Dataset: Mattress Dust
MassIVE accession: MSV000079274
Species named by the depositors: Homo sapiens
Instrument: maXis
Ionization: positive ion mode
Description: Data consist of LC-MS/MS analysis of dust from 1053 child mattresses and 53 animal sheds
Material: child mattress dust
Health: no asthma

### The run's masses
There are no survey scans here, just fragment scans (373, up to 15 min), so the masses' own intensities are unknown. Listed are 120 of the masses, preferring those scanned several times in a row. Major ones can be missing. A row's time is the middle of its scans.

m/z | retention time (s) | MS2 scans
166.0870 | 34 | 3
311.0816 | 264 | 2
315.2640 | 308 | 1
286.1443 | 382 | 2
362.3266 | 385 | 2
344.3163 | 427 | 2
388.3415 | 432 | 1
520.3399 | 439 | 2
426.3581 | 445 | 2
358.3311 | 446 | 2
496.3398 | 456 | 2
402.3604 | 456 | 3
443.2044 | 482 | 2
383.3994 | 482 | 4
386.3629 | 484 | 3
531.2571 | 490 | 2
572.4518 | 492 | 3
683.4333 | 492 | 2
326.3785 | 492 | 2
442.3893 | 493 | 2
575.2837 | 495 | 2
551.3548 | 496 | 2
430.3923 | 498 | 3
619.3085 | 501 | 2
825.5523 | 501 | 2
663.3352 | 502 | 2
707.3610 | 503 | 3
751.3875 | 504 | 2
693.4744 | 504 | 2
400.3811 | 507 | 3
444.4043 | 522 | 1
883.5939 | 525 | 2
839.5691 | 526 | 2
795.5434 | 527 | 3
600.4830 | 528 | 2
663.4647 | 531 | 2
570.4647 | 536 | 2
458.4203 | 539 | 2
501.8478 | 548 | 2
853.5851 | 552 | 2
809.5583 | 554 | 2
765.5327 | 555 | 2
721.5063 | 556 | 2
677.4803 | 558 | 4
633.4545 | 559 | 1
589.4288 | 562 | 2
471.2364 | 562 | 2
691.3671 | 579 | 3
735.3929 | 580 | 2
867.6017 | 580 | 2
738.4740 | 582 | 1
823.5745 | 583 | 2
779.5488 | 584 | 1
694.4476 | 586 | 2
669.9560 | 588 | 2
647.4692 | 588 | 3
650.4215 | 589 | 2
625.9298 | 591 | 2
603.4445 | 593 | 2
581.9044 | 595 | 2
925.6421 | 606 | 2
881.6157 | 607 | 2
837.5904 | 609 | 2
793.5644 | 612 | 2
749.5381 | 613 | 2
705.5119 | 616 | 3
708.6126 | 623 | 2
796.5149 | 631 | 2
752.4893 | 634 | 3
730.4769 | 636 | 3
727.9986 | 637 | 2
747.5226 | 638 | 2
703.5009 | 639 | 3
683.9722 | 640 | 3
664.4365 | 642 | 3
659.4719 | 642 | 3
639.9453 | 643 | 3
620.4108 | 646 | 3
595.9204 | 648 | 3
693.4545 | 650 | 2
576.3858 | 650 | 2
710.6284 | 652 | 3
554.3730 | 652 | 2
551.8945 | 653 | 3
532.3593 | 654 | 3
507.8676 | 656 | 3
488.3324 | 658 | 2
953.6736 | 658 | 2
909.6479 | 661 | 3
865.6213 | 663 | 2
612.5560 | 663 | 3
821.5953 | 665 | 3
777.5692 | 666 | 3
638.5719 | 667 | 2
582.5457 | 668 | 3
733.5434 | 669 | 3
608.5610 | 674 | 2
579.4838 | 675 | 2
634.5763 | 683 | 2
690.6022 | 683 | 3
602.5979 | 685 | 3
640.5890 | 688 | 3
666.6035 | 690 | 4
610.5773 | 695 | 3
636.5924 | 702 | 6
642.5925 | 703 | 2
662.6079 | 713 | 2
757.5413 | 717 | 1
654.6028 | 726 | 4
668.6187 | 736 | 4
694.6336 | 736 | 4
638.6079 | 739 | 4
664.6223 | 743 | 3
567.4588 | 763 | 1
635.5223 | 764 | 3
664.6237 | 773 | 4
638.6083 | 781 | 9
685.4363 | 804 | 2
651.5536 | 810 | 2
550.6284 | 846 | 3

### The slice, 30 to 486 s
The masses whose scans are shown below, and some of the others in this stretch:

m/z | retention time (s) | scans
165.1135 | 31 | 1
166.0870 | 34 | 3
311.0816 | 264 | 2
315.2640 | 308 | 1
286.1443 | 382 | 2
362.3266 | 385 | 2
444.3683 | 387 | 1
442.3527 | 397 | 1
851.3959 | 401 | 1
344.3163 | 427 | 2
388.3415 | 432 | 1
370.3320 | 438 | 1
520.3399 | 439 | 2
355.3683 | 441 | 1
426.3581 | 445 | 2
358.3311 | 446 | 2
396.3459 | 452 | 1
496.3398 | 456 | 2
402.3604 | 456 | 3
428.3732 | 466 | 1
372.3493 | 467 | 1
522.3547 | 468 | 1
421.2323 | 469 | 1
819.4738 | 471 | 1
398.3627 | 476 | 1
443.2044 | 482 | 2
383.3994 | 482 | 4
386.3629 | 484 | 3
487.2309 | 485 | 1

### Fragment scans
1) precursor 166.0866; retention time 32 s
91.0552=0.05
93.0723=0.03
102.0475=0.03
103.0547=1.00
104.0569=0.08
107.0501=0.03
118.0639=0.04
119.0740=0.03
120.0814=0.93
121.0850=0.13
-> C9H11NO2, seen as [M+H]+; assigned to Phenylalanine, NC(Cc1ccccc1)C(=O)O. Confidence 0.93. Likely class: Carboxylic acids and derivatives.
Possible structures for C9H11NO2 [M+H]+ (probability):
Phenylalanine, NC(Cc1ccccc1)C(=O)O: 93%
other: 7%
Peak formulas, by exact mass:
m/z 91.0552 C7H7+ benzyl/tropylium
m/z 103.0547 C8H7+ (loss of CH5NO2)
m/z 120.0814 C8H10N+ phenylalanine immonium

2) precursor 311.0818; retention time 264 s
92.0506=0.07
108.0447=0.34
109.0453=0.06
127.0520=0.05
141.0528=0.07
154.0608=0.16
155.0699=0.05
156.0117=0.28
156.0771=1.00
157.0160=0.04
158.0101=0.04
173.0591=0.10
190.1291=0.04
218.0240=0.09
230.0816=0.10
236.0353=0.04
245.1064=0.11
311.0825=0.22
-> Likely Sulfadimethoxine, COc1cc(NS(=O)(=O)c2ccc(N)cc2)nc(OC)n1 (C12H14N4O4S, [M+H]+). Confidence 0.78. Likely class: Benzene and substituted derivatives.
Possible structures for C12H14N4O4S [M+H]+ (probability):
Sulfadimethoxine, COc1cc(NS(=O)(=O)c2ccc(N)cc2)nc(OC)n1: 78%
sulphamoprine, COc1cc(OC)nc(NS(=O)(=O)c2ccc(N)cc2)n1: 9%
Sulfadoxine, COc1ncnc(NS(=O)(=O)c2ccc(N)cc2)c1OC: 5%
other: 8%
Peak formulas, by exact mass:
m/z 92.0506 C6H6N+ (*c1ccc(N)cc1)
m/z 108.0447 C6H6NO+
m/z 127.0520 C5H7N2O2+
m/z 154.0608 C6H8N3O2+ (*Nc1cc(OC)nc(OC)n1)
m/z 155.0699 C8H11O3+
m/z 156.0117 C6H6NO2S+ (*S(=O)(=O)c1ccc(N)cc1)
m/z 156.0771 C6H10N3O2+ (*Nc1cc(OC)nc(OC)n1)
m/z 218.0240 C6H8N3O4S+ (*S(=O)(=O)Nc1cc(OC)nc(OC)n1)
m/z 236.0353 C11H10NO3S+ (loss of CH5N3O)
m/z 311.0825 C12H15N4O4S+ precursor

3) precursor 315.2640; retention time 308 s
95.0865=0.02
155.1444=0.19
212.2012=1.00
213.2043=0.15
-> [M+H]+ of C17H34N2O3; best candidate, uncertain: 2-[3-(decanoylamino)propyl-dimethylazaniumyl]acetate, CCCCCCCCCC(=O)NCCC[N+](C)(C)CC(=O)[O-]. Confidence 0.54.
Possible structures for C17H34N2O3 [M+H]+ (probability):
2-[3-(decanoylamino)propyl-dimethylazaniumyl]acetate, CCCCCCCCCC(=O)NCCC[N+](C)(C)CC(=O)[O-]: 54%
other: 46%
Peak formulas, by exact mass:
m/z 155.1444 C10H19O+
m/z 212.2012 C13H26NO+

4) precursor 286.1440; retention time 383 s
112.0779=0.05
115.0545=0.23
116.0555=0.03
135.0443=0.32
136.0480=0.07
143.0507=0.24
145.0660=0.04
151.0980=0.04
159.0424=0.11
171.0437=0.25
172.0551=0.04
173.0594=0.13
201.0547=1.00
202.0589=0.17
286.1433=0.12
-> [M+H]+ of Piperine (C17H19NO3); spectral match. O=C(C=CC=Cc1ccc2c(c1)OCO2)N1CCCCC1.
Peak formulas, by exact mass:
m/z 115.0545 C9H7+
m/z 135.0443 C8H7O2+
m/z 143.0507 C10H7O+
m/z 159.0424 C10H7O2+
m/z 171.0437 C11H7O2+
m/z 173.0594 C11H9O2+ (*C=CC=Cc1ccc2c(c1)OCO2)
m/z 201.0547 C12H9O3+ (*C(=O)C=CC=Cc1ccc2c(c1)OCO2)
m/z 286.1433 C17H20NO3+ precursor

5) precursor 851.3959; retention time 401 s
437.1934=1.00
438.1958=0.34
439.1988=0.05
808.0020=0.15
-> Tentative composition C48H60NaO12+. Confidence 0.79.

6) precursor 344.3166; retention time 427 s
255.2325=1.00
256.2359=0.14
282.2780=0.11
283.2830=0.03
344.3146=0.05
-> Tentative composition C20H42NO3+. Confidence 0.74.
Peak formulas, by exact mass:
m/z 255.2325 C16H31O2+ (loss of C4H11NO)
m/z 282.2780 C18H36NO+ (loss of C2H6O2)
m/z 344.3146 C20H42NO3+ precursor

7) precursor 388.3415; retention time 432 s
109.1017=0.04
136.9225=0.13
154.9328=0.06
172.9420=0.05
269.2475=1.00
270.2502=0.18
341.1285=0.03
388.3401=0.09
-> Ion C22H46NO4+, likely [M]+ of C22H46NO4; structure open. Confidence 0.79.
Possible structures for C22H46NO4 [M]+ (probability):
CCCCCCCCCCCCCCC(=O)OCC[N+](C)(CCO)CCO (in silico): 16%
CCCCCCCCCCCCCC(=O)OCCC[N+](C)(CCO)CCO (in silico): 3%
other: 81%
Peak formulas, by exact mass:
m/z 269.2475 C17H33O2+
m/z 388.3401 C22H46NO4+ precursor

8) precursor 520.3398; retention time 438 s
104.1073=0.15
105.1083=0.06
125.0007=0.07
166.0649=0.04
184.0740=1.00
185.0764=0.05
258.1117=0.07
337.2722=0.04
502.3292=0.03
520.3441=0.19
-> Fragments are those of a lysophosphatidylcholine. Mass fits LPC 18:2, C26H50NO7P, as [M+H]+.
Peak formulas, by exact mass:
m/z 104.1073 C5H14NO+
m/z 125.0007 C2H6O4P+
m/z 520.3441 C26H51NO7P+ precursor

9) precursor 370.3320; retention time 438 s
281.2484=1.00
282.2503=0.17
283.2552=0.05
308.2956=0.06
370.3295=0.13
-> Ion C22H44NO3+, likely [M]+ of C22H44NO3; structure open. A better scan would help confirm this. Confidence 0.75.
Possible structures for C22H44NO3 [M]+ (probability):
CCCCCCC=CCCCCCCCC(=O)OCC[N+](C)(C)CCO (in silico): 17%
other: 83%
Peak formulas, by exact mass:
m/z 281.2484 C18H33O2+ (loss of C4H11NO)
m/z 308.2956 C20H38NO+ (loss of C2H6O2)
m/z 370.3295 C22H44NO3+ precursor

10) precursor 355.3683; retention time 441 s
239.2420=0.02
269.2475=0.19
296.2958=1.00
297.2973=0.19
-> [M]+ of C22H47N2O; a weak lead is 3-(hexadecanoylamino)propyl-trimethylazanium, CCCCCCCCCCCCCCCC(=O)NCCC[N+](C)(C)C or something close to it. Confidence 0.51. Likely class: Fatty Acyls.
Peak formulas, by exact mass:
m/z 296.2958 C19H38NO+ (loss of C3H9N)

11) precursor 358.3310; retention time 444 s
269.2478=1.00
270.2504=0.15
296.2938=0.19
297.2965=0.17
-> Composition C21H44NO3+; not identified further. Confidence 0.99. Likely class: Fatty Acyls.
Peak formulas, by exact mass:
m/z 269.2478 C17H33O2+ (loss of C4H11NO)
m/z 296.2938 C19H38NO+ (loss of C2H6O2)

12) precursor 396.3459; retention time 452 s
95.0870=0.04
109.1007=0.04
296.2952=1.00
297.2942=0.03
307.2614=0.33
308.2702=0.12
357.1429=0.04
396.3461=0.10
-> Ion C24H46NO3+, likely [M]+ of C24H46NO3; structure open. Confidence 0.83. Likely class: Fatty Acyls.
Possible structures (probability):
CCCCCC=CCC=CCCCCCCCC(=O)OCC[N+](C)(C)CCO as [M]+ (in silico): 15%
CCCCCC=CCC=CCCCCCCCC(=O)OCCN(C)CCOC as [M+H]+: 3%
other: 82%
Peak formulas, by exact mass:
m/z 296.2952 C19H38NO+
m/z 307.2614 C20H35O2+ (loss of C4H11NO)
m/z 396.3461 C24H46NO3+ precursor

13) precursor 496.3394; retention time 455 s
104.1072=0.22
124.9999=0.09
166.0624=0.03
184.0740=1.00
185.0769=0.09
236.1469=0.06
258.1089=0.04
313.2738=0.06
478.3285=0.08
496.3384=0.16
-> Fragments are those of a lysophosphatidylcholine. Mass fits LPC 16:0, C24H50NO7P, as [M+H]+.
Peak formulas, by exact mass:
m/z 104.1072 C5H14NO+
m/z 124.9999 C2H6O4P+
m/z 313.2738 C19H37O3+
m/z 478.3285 C24H49NO6P+ (loss of H2O)
m/z 496.3384 C24H51NO7P+ precursor

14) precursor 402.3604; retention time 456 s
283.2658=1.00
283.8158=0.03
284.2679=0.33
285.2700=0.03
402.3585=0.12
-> Tentative composition C23H48NO4+. Confidence 0.63.
Possible structures for C23H48NO4 [M]+ (probability):
2-hexadecanoyloxyethyl-bis(2-hydroxyethyl)-methylazanium, CCCCCCCCCCCCCCCC(=O)OCC[N+](C)(CCO)CCO: 47%
other: 53%
Peak formulas, by exact mass:
m/z 283.2658 C18H35O2+
m/z 402.3585 C23H48NO4+ precursor

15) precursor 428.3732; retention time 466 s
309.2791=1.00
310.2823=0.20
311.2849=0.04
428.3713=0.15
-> [M]+ of C25H50NO4; a weak lead is CCCCCCCCC=CCCCCCCCC(=O)OCC[N+](C)(CCO)CCO or something close to it. Confidence 0.59.
Peak formulas, by exact mass:
m/z 309.2791 C20H37O2+
m/z 428.3713 C25H50NO4+ precursor

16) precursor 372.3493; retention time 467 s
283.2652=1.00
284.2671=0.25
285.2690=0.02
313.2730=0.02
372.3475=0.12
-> [M]+ of C22H46NO3; a weak lead is 2-hexadecanoyloxyethyl-(2-hydroxyethyl)-dimethylazanium, CCCCCCCCCCCCCCCC(=O)OCC[N+](C)(C)CCO or something close to it. Confidence 0.63.
Peak formulas, by exact mass:
m/z 283.2652 C18H35O2+ (loss of C4H11NO)
m/z 372.3475 C22H46NO3+ precursor

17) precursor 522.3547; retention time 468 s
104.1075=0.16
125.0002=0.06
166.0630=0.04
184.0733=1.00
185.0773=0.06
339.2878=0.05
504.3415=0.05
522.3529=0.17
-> lysophosphatidylcholine; LPC 18:1; C26H52NO7P; [M+H]+.
Peak formulas, by exact mass:
m/z 104.1075 C5H14NO+
m/z 125.0002 C2H6O4P+
m/z 166.0630 C5H13NO3P+
m/z 184.0733 C5H15NO4P+
m/z 339.2878 C21H39O3+
m/z 504.3415 C26H51NO6P+ (loss of H2O)
m/z 522.3529 C26H53NO7P+ precursor

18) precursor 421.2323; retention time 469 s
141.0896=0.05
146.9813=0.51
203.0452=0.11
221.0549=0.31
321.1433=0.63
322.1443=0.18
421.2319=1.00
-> Composition C18H39NaO7P+; not identified further. Confidence 1.00. Likely class: Organic phosphoric acids and derivatives.
Peak formulas, by exact mass:
m/z 146.9813 C2H5NaO4P+
m/z 321.1433 C12H27NaO6P+
m/z 421.2319 C18H39NaO7P+ precursor

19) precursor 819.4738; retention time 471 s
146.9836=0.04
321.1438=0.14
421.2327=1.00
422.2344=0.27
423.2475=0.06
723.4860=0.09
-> Composition C36H78NaO14P2+; not identified further. Confidence 0.99. Likely class: Organic phosphoric acids and derivatives.

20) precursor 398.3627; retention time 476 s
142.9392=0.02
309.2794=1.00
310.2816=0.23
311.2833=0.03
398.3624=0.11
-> [M]+ of C24H48NO3; a weak lead is CCCCCCCCC=CCCCCCCCC(=O)OCC[N+](C)(C)CCO or something close to it. Confidence 0.58.
Peak formulas, by exact mass:
m/z 309.2794 C20H37O2+ (loss of C4H11NO)
m/z 398.3624 C24H48NO3+ precursor

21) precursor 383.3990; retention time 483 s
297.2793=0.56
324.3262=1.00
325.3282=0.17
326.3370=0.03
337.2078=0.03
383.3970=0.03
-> [M]+ of C24H51N2O; a weak lead is trimethyl-[3-(octadecanoylamino)propyl]azanium, CCCCCCCCCCCCCCCCCC(=O)NCCC[N+](C)(C)C or something close to it. Confidence 0.51. Likely class: Fatty Acyls.
Possible structures for C24H51N2O [M]+ (probability):
trimethyl-[3-(octadecanoylamino)propyl]azanium, CCCCCCCCCCCCCCCCCC(=O)NCCC[N+](C)(C)C: 42%
trimethyl-[2-[methyl(octadecanoyl)amino]ethyl]azanium, CCCCCCCCCCCCCCCCCC(=O)N(C)CC[N+](C)(C)C: 4%
other: 54%
Peak formulas, by exact mass:
m/z 324.3262 C21H42NO+ (loss of C3H9N)
m/z 383.3970 C24H51N2O+ precursor

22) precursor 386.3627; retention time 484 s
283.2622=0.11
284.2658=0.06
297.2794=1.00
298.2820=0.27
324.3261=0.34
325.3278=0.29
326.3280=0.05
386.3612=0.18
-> Composition C23H48NO3+; not identified further. Confidence 0.91. Likely class: Fatty Acyls.
Peak formulas, by exact mass:
m/z 283.2622 C18H35O2+
m/z 297.2794 C19H37O2+ (loss of C4H11NO)
m/z 324.3261 C21H42NO+ (loss of C2H6O2)
m/z 386.3612 C23H48NO3+ precursor

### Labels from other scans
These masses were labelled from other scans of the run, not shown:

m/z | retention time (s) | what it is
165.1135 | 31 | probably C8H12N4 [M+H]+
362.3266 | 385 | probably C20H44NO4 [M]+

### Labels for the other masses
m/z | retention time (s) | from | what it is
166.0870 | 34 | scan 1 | Phenylalanine, C9H11NO2 [M+H]+
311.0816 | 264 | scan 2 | likely Sulfadimethoxine, C12H14N4O4S [M+H]+, often an added standard
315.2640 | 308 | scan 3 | tentatively 2-[3-(decanoylamino)propyl-dimethylazaniumyl]acetate, C17H34N2O3 [M+H]+, usually a lab contaminant
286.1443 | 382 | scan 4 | putatively Piperine, C17H19NO3 [M+H]+
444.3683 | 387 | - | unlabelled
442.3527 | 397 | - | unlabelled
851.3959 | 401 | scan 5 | tentatively C48H60NaO12+
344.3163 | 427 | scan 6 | tentatively C20H42NO3+
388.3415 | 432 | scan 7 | probably C22H46NO4 [M]+
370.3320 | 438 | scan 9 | probably C22H44NO3 [M]+
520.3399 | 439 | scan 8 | LPC 18:2, C26H50NO7P [M+H]+
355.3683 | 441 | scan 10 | tentatively 3-(hexadecanoylamino)propyl-trimethylazanium or an isomer, C22H47N2O [M]+, usually a lab contaminant
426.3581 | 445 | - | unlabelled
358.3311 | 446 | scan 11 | C21H44NO3+
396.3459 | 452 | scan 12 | probably C24H46NO3 [M]+
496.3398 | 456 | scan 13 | LPC 16:0, C24H50NO7P [M+H]+
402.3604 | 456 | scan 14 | tentatively C23H48NO4+
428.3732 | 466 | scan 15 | tentatively CCCCCCCCC=CCCCCCCCC(=O)OCC[N+](C)(CCO)CCO or an isomer, C25H50NO4 [M]+, usually a lab contaminant
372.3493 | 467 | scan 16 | tentatively 2-hexadecanoyloxyethyl-(2-hydroxyethyl)-dimethylazanium or an isomer, C22H46NO3 [M]+
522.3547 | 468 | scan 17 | LPC 18:1, C26H52NO7P [M+H]+
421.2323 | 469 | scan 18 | C18H39NaO7P+
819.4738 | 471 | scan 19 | C36H78NaO14P2+
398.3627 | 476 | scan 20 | tentatively CCCCCCCCC=CCCCCCCCC(=O)OCC[N+](C)(C)CCO or an isomer, C24H48NO3 [M]+, usually a lab contaminant
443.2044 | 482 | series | probably an ethoxylated polymer, in a series with steps of C2H4O
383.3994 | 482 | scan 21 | tentatively trimethyl-[3-(octadecanoylamino)propyl]azanium or an isomer, C24H51N2O [M]+
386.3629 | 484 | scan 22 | C23H48NO3+
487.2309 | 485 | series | probably an ethoxylated polymer, in a series with steps of C2H4O